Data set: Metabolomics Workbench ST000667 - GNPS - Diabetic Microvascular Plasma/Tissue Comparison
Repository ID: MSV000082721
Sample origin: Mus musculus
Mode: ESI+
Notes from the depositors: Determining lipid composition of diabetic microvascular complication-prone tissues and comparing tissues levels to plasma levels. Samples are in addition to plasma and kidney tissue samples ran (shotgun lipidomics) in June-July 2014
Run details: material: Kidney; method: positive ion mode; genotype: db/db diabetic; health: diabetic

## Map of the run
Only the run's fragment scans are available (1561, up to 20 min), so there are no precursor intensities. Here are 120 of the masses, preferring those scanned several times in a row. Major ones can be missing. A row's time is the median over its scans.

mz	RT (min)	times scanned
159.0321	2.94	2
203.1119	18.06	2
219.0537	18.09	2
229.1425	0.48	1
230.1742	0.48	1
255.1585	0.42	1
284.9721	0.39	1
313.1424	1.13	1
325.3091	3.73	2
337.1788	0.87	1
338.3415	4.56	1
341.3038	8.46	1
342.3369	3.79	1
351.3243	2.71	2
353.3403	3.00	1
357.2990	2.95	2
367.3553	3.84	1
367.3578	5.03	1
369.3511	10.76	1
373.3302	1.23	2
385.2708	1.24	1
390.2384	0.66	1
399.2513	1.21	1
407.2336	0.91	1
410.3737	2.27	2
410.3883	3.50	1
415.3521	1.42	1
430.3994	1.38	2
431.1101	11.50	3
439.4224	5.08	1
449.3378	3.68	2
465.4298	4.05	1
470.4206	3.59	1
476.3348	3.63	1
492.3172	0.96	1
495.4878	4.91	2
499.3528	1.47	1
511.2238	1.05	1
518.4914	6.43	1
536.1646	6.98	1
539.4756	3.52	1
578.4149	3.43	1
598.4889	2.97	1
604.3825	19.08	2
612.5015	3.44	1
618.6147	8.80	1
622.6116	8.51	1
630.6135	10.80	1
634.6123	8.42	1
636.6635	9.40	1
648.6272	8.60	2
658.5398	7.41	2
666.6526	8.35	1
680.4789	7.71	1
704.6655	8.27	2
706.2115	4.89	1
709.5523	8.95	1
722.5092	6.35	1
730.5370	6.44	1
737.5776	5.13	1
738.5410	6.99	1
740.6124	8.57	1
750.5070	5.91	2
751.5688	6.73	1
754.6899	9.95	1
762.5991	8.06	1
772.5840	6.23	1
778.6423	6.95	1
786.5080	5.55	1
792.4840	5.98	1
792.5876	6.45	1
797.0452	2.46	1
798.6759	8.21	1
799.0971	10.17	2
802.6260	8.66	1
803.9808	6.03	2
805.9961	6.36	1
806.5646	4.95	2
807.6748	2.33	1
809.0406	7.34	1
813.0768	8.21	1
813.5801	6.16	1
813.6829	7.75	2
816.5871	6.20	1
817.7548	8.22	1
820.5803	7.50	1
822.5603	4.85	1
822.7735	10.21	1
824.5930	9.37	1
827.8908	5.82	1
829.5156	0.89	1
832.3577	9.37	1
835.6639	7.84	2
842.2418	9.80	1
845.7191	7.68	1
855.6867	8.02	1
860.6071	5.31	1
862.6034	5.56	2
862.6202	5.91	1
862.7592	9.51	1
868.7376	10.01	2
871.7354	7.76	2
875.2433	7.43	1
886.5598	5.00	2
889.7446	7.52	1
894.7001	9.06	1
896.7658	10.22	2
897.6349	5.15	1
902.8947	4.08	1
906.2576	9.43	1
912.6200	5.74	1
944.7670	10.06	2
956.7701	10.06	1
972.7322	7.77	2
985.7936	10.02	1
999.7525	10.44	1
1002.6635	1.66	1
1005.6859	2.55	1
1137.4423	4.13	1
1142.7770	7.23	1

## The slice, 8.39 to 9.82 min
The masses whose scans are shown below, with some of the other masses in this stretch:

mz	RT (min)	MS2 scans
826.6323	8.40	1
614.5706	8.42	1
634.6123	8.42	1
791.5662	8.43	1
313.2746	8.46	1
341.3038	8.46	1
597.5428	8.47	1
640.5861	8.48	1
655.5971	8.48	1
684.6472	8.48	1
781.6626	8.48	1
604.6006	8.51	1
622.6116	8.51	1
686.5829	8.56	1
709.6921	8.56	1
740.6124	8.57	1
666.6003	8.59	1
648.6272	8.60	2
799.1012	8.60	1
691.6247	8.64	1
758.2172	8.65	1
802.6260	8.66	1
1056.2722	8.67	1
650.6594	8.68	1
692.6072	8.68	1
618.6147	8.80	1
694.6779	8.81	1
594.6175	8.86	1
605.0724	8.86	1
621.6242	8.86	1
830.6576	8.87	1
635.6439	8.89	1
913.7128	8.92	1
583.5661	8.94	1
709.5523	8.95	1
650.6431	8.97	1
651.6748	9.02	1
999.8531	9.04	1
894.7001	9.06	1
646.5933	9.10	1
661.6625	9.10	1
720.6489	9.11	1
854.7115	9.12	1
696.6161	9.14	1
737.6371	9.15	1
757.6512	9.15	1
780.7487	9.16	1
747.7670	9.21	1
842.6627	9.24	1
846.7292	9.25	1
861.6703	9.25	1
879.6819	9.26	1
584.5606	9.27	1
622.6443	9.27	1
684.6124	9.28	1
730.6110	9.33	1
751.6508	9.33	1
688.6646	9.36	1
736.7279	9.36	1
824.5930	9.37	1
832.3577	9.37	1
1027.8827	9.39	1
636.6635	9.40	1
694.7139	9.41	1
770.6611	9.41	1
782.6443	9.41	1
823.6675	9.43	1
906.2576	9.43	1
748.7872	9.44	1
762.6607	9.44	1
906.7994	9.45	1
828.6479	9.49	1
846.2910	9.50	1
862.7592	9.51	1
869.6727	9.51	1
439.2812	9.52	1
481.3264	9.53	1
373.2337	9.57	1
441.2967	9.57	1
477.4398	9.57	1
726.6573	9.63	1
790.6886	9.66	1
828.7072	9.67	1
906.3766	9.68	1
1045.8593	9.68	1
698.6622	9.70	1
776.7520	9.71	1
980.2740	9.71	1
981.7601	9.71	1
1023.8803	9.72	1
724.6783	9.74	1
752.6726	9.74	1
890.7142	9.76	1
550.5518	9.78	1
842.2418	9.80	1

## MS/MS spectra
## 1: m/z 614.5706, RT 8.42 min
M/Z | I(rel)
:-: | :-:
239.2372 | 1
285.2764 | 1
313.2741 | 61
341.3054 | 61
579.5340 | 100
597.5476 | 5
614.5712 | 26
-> Fragments are those of a diacylglycerol. Mass fits DG 16:0_18:0, C37H72O5, as [M+NH4]+.
Peak formulas, by exact mass:
614.5712: precursor
597.5476: C37H73O5+
579.5340: C37H71O4+
341.3054: C21H41O3+
313.2741: C19H37O3+

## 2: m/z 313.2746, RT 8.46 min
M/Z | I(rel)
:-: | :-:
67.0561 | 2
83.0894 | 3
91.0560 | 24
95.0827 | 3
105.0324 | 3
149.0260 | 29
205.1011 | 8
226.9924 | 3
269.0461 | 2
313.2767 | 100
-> Best ion formula, uncertain: C19H37O3+. May be an in-source fragment.

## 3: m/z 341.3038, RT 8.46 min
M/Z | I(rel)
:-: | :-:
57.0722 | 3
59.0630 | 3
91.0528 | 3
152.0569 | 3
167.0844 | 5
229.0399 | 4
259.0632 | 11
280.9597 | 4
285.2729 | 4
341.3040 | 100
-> Best ion formula, uncertain: C21H41O3+. A better scan would help confirm this.

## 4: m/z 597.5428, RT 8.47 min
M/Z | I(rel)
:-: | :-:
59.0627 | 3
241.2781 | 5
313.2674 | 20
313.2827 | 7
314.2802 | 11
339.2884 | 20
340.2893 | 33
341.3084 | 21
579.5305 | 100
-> Elutes with scan 1, and together they fit one molecule, C37H72O5, as [M+NH4]+ there and [M+H]+ here. So this ion is probably C37H73O5+.

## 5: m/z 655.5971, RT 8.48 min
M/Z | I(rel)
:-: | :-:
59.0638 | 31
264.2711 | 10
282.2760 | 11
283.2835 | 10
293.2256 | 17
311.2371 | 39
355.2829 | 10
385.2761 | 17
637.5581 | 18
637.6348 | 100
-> Best ion formula, uncertain: C39H79N2O5+.

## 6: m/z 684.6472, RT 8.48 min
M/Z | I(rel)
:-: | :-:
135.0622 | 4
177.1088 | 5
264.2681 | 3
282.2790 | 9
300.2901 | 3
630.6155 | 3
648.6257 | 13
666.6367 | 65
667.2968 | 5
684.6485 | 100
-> Tentatively the lipid Cer 42:0;O4 (C42H85NO5, [M+H]+).
Peak formulas, by exact mass:
684.6485: precursor
666.6367: C42H84NO4+
648.6257: C42H82NO3+
630.6155: C42H80NO2+
300.2901: C18H38NO2+
282.2790: C18H36NO+
264.2681: C18H34N+

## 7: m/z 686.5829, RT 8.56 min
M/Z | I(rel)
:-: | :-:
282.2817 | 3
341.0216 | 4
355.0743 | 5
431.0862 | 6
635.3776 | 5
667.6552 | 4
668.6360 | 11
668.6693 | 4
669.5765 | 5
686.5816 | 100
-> Ion formula C42H81KNO3+; adduct and structure open. This ion alone may not settle the call.

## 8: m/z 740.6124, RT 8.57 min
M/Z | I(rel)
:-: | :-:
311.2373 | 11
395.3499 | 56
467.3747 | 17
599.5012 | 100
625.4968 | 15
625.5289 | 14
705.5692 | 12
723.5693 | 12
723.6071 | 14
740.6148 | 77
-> Best ion formula, uncertain: C47H82NO5+.
Peak formulas, by exact mass:
740.6148: precursor
599.5012: C39H67O4+
467.3747: C28H51O5+
395.3499: C25H47O3+
311.2373: C22H31O+

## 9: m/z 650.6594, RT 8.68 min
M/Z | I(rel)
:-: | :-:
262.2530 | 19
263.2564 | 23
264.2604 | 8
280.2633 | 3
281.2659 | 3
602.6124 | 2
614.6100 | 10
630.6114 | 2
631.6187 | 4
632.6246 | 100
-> Formula candidates: C46H84N+, score 0.56. The first would be C46H80 as [M+NH4]+. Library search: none.

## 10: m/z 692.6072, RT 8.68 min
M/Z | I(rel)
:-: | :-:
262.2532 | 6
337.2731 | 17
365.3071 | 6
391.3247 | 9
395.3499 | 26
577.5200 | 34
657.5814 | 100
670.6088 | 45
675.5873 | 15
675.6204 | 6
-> Likely inorganic or metal-containing ion.

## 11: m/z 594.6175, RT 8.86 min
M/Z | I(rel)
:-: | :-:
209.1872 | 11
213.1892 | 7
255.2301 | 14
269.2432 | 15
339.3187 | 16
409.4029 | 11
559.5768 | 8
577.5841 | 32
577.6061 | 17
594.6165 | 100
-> Best ion formula, uncertain: C39H80NO2+.

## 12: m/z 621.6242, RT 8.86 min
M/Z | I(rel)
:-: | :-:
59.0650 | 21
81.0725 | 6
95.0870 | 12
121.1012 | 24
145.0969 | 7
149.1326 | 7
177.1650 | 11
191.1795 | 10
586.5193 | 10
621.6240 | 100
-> By mass alone: 149.1326 C11H17+, 145.0969 C6H13N2O2+, 121.1012 C9H13+. Formula: undetermined. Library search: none.

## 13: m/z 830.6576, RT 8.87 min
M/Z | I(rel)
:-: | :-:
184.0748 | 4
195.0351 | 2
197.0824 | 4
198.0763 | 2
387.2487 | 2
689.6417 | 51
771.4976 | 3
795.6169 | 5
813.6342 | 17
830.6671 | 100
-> Best ion formula, uncertain: C47H93NO8P+.
Peak formulas, by exact mass:
830.6671: precursor
813.6342: C47H90O8P+
689.6417: C45H85O4+
198.0763: C9H12NO4+
197.0824: C10H13O4+

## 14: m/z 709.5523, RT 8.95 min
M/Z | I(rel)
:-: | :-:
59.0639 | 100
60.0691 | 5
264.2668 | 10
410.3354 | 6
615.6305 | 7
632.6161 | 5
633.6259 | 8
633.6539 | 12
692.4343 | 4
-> Best ion formula, uncertain: C47H74NaO3+. This ion alone may not settle the call.

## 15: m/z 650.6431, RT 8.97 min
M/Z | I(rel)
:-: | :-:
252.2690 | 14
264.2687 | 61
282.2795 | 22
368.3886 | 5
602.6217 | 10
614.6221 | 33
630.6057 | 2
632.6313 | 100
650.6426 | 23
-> [M+H]+ of Cer 18:1;O2/24:0, C42H83NO3 (rule-based lipid annotation).
Peak formulas, by exact mass:
650.6426: precursor
632.6313: C42H82NO2+
614.6221: C42H80NO+
602.6217: C41H80NO+
368.3886: C24H50NO+
282.2795: C18H36NO+
264.2687: C18H34N+
252.2690: C17H34N+

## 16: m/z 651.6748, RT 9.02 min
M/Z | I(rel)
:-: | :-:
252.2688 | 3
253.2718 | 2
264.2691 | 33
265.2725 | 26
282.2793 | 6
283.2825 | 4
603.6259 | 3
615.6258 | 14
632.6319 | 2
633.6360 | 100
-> Ion formula C42H87N2O2+; adduct and structure open. This ion alone may not settle the call.

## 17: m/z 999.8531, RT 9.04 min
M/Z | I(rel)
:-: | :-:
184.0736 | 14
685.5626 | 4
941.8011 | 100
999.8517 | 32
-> Best ion formula, uncertain: C58H115N2O10+.
Peak formulas, by exact mass:
999.8517: precursor
941.8011: C56H109O10+
685.5626: C40H77O8+

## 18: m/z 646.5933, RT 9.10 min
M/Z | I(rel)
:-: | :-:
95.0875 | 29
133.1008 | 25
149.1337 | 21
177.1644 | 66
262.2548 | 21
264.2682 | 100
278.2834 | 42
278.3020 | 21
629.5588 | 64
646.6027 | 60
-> By mass alone: 149.1337 C11H17+. Formula candidates: C45H76NO+, score 0.29; C38H80NO6+, score 0.21. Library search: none.

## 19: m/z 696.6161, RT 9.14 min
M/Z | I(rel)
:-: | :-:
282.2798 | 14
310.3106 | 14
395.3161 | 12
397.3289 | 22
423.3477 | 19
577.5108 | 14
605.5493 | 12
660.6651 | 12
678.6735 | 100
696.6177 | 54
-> Best ion formula, uncertain: C42H82NO6+. A better scan would help confirm this.
Peak formulas, by exact mass:
696.6177: precursor
605.5493: C39H73O4+
577.5108: C36H67NO4+•
423.3477: C26H47O4+
397.3289: C24H45O4+
395.3161: C24H43O4+
310.3106: C20H40NO+
282.2798: C18H36NO+

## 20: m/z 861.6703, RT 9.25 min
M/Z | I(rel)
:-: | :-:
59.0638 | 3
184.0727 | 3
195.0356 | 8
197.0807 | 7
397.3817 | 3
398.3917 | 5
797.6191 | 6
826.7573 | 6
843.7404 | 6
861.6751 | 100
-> Formula: undetermined. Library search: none.

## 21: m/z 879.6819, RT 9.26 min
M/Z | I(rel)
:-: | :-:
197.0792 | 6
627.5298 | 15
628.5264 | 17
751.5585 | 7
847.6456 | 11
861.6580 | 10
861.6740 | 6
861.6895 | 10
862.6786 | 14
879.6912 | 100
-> Neutral losses: H2O to 861.6740. Formula: undetermined. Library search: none.

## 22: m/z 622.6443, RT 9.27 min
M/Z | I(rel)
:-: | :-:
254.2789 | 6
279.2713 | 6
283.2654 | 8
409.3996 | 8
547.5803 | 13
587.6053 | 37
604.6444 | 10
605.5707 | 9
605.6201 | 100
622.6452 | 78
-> Best ion formula, uncertain: C41H84NO2+. A better scan would help confirm this.
Peak formulas, by exact mass:
622.6452: precursor
605.6201: C41H81O2+
604.6444: C41H82NO+
547.5803: C38H75O+
283.2654: C18H35O2+
Ranked candidates for C41H83NO2 [M+H]+:
CCCCCCCCCCCCCCCCCCCCCCC(=O)NC(C)C(O)CCCCCCCCCCCCCCC (in silico): 0.07
CCCCCCCCCCCCCCCCCCCCCCC(=O)NC(CO)CCCCCCCCCCCCCCCC (in silico): 0.05
other: 0.88

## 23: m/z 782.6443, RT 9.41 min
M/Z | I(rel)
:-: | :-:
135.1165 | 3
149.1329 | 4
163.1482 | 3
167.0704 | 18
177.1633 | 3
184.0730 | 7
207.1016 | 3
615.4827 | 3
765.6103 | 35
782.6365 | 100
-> By mass alone: 163.1482 C12H19+, 149.1329 C11H17+, 135.1165 C10H15+. Formula: undetermined. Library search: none.

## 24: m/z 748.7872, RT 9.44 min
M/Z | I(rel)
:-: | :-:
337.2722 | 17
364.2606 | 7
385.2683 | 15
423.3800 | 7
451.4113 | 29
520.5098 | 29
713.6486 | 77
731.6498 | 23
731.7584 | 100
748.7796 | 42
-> Best ion formula, uncertain: C50H102NO2+.

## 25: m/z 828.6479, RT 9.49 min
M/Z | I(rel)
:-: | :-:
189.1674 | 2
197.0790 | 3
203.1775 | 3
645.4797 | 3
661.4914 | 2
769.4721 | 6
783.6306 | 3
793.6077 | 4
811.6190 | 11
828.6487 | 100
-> Neutral losses: CH3NO to 783.6306. Formula: undetermined. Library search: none.

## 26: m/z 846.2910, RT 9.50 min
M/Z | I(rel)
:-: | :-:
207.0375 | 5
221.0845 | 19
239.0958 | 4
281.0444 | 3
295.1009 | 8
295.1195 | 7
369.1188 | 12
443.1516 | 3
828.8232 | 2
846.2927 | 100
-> Likely siloxane background ion.

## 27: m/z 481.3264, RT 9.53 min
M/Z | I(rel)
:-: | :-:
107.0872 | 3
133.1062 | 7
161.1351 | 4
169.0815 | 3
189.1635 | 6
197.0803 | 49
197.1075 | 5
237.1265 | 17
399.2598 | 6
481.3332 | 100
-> Formula candidates: C26H45N2O6+, score 0.29. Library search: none.

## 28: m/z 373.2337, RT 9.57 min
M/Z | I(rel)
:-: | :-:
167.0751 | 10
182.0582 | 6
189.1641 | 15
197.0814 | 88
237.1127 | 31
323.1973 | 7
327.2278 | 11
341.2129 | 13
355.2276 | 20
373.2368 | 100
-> Best ion formula, uncertain: C21H34NaO4+.
Peak formulas, by exact mass:
373.2368: precursor
355.2276: C21H32NaO3+
327.2278: C20H32NaO2+
237.1127: C13H17O4+
197.0814: C10H13O4+
189.1641: C14H21+
Ranked candidates for C21H34O4 [M+Na]+:
CCC(C)(C)C(=O)OCC(=O)OC(C)(C)C12CC3CC(CC(C3)C1)C2: 0.34
other: 0.66

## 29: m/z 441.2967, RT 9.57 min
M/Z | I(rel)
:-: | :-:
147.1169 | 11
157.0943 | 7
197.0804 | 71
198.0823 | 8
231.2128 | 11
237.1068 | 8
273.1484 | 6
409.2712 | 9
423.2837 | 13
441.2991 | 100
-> Best ion formula, uncertain: C26H42NaO4+.
Peak formulas, by exact mass:
441.2991: precursor
409.2712: C25H38NaO3+
231.2128: C17H27+
197.0804: C10H13O4+
147.1169: C11H15+

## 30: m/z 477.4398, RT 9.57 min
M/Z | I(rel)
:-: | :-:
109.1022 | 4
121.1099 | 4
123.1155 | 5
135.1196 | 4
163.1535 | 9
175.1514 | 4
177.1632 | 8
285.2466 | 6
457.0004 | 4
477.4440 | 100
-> By mass alone: 109.1022 C8H13+. Formula: undetermined. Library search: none.

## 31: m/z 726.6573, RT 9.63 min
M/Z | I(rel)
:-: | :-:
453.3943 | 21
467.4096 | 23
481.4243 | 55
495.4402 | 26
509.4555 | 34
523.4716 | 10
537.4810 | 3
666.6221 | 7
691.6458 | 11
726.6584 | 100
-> Level 3: TG 41:0 | C44H84O6 | [M+NH4]+.
Peak formulas, by exact mass:
726.6584: precursor
523.4716: C33H63O4+
509.4555: C32H61O4+
495.4402: C31H59O4+
481.4243: C30H57O4+
467.4096: C29H55O4+
453.3943: C28H53O4+

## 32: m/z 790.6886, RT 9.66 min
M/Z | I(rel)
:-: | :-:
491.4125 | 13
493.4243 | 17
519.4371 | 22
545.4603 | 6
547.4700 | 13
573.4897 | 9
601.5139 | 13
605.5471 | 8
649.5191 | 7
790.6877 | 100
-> Lipid: TG 46:3 (C49H88O6, [M+NH4]+).
Peak formulas, by exact mass:
790.6877: precursor
605.5471: C39H73O4+
573.4897: C37H65O4+
547.4700: C35H63O4+
545.4603: C35H61O4+
493.4243: C31H57O4+
491.4125: C31H55O4+

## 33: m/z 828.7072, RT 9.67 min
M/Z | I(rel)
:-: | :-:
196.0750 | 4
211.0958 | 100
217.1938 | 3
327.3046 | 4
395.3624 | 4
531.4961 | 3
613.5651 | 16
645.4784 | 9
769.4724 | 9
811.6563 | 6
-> Best ion formula, uncertain: C52H94NO6+.
Peak formulas, by exact mass:
211.0958: C11H15O4+

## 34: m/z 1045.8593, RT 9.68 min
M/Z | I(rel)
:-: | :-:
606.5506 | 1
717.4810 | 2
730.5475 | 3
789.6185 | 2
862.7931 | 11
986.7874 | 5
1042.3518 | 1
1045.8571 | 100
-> Best ion formula, uncertain: C64H117O10+. This ion alone may not settle the call.

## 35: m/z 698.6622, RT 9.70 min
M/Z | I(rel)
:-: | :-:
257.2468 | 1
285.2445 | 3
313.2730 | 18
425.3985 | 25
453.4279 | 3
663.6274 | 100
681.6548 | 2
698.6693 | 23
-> diacylglycerol; DG 16:0_24:0; C43H84O5; [M+NH4]+.
Peak formulas, by exact mass:
698.6693: precursor
663.6274: C43H83O4+
425.3985: C27H53O3+
313.2730: C19H37O3+

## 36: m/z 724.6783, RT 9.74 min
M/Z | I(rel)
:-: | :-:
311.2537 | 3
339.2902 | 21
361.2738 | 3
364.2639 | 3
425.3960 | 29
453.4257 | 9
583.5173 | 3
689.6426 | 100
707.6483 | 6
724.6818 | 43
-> Lipid: DG 18:1_24:0 (C45H86O5, [M+NH4]+).
Peak formulas, by exact mass:
724.6818: precursor
689.6426: C45H85O4+
339.2902: C21H39O3+

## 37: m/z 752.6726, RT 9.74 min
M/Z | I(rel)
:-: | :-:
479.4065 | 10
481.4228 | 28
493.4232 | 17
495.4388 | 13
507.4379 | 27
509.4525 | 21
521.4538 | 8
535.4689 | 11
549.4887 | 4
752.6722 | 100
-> [M+NH4]+ of TG 43:1, C46H86O6 (rule-based lipid annotation). Only the total of carbons and double bonds is known.
Peak formulas, by exact mass:
752.6722: precursor
549.4887: C35H65O4+
535.4689: C34H63O4+
521.4538: C33H61O4+
507.4379: C32H59O4+
495.4388: C31H59O4+
493.4232: C31H57O4+
481.4228: C30H57O4+

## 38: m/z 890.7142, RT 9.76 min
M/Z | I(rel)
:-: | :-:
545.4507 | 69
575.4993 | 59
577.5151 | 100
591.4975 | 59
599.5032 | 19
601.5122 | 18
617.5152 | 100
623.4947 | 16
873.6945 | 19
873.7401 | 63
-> Ion formula C57H96NO6+; adduct and structure open.

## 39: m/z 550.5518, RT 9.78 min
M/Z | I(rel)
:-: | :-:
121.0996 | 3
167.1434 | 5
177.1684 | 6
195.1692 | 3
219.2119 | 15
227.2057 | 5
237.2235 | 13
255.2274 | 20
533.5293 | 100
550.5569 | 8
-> Neutral losses: NH3 to 533.5293. Formula candidates: C36H72NO2+, score 0.89. Assuming C36H72NO2+: fragment formulas: 533.5293 C36H69O2+, 237.2235 C16H29O+, 219.2119 C16H27+, 167.1434 C11H19O+. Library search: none.

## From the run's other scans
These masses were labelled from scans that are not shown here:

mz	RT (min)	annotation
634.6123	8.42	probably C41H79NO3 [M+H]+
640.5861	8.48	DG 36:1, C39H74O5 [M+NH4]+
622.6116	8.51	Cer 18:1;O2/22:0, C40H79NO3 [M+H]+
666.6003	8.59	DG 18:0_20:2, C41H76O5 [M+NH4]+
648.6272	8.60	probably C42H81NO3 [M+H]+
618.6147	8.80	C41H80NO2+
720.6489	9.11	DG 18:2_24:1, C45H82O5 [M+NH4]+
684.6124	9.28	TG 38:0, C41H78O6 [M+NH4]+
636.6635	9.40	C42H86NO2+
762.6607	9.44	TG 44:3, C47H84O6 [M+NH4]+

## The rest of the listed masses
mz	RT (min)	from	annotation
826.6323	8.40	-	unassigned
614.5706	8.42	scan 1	DG 16:0_18:0, C37H72O5 [M+NH4]+
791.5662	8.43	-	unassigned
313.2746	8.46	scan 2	tentatively C19H37O3+
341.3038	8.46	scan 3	tentatively C21H41O3+
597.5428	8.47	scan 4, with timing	probably [M+H]+ of the molecule that gives 614.5706 (DG 16:0_18:0)
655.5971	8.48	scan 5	tentatively C39H79N2O5+
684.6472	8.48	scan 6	tentatively Cer 42:0;O4, C42H85NO5 [M+H]+
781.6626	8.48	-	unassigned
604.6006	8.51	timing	probably [M+H-H2O]+ of the molecule that gives 622.6116 (Cer 18:1;O2/22:0)
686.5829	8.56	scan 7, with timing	probably [M+K]+ of the molecule that gives 648.6272 (C42H81NO3)
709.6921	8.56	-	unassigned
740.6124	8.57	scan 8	tentatively C47H82NO5+
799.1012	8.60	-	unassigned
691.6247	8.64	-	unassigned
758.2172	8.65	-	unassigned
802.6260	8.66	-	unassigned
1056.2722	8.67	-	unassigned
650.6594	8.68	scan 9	unassigned
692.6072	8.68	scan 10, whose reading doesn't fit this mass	unassigned
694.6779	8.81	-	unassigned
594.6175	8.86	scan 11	tentatively C39H80NO2+
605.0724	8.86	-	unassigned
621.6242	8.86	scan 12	unassigned
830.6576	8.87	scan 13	tentatively C47H93NO8P+
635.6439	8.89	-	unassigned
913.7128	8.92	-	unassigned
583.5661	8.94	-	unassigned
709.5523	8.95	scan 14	tentatively C47H74NaO3+
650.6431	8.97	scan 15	Cer 18:1;O2/24:0, C42H83NO3 [M+H]+
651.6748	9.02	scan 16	probably C42H87N2O2+
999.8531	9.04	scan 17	tentatively C58H115N2O10+
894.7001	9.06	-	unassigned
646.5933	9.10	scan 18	unassigned
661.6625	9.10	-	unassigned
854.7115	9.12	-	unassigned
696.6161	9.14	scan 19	tentatively C42H82NO6+
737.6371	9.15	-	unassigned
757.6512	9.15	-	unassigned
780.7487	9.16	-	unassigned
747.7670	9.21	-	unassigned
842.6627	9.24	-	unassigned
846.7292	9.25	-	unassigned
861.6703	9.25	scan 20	unassigned
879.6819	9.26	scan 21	unassigned
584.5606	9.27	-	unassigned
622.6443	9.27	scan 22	tentatively C41H84NO2+
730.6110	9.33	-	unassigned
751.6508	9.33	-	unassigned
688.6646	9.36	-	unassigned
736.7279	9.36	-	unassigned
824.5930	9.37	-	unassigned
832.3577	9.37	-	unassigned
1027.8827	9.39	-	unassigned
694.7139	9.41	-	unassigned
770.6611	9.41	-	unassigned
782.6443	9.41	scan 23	unassigned
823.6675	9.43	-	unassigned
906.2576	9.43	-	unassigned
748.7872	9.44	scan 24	tentatively C50H102NO2+
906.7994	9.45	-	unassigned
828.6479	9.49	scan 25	unassigned
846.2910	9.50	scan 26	probably a siloxane background ion
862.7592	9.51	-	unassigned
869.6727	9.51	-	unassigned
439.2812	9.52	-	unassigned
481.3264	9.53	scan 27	unassigned
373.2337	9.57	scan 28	tentatively C21H34NaO4+
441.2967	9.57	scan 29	tentatively C26H42NaO4+
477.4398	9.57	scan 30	unassigned
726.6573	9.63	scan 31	TG 41:0, C44H84O6 [M+NH4]+
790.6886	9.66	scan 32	TG 46:3, C49H88O6 [M+NH4]+
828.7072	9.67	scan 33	tentatively C52H94NO6+
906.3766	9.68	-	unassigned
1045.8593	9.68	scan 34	tentatively C64H117O10+
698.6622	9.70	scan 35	DG 16:0_24:0, C43H84O5 [M+NH4]+
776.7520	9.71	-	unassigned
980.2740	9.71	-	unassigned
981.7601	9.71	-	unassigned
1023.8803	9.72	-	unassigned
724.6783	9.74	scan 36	DG 18:1_24:0, C45H86O5 [M+NH4]+
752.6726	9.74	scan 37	TG 43:1, C46H86O6 [M+NH4]+
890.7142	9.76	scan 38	probably C57H96NO6+
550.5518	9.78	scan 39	unassigned
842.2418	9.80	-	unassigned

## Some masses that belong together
- At 8.42 min, 2 masses probably come from one molecule, DG 16:0_18:0 (C37H72O5): 614.5706 [M+NH4]+ and 597.5428 [M+H]+.
- At 8.51 min, 2 masses probably come from one molecule, Cer 18:1;O2/22:0 (C40H79NO3): 622.6116 [M+H]+ and 604.6006 [M+H-H2O]+.
- At 8.60 min, 2 masses probably come from one molecule, C42H81NO3: 648.6272 [M+H]+ and 686.5829 [M+K]+.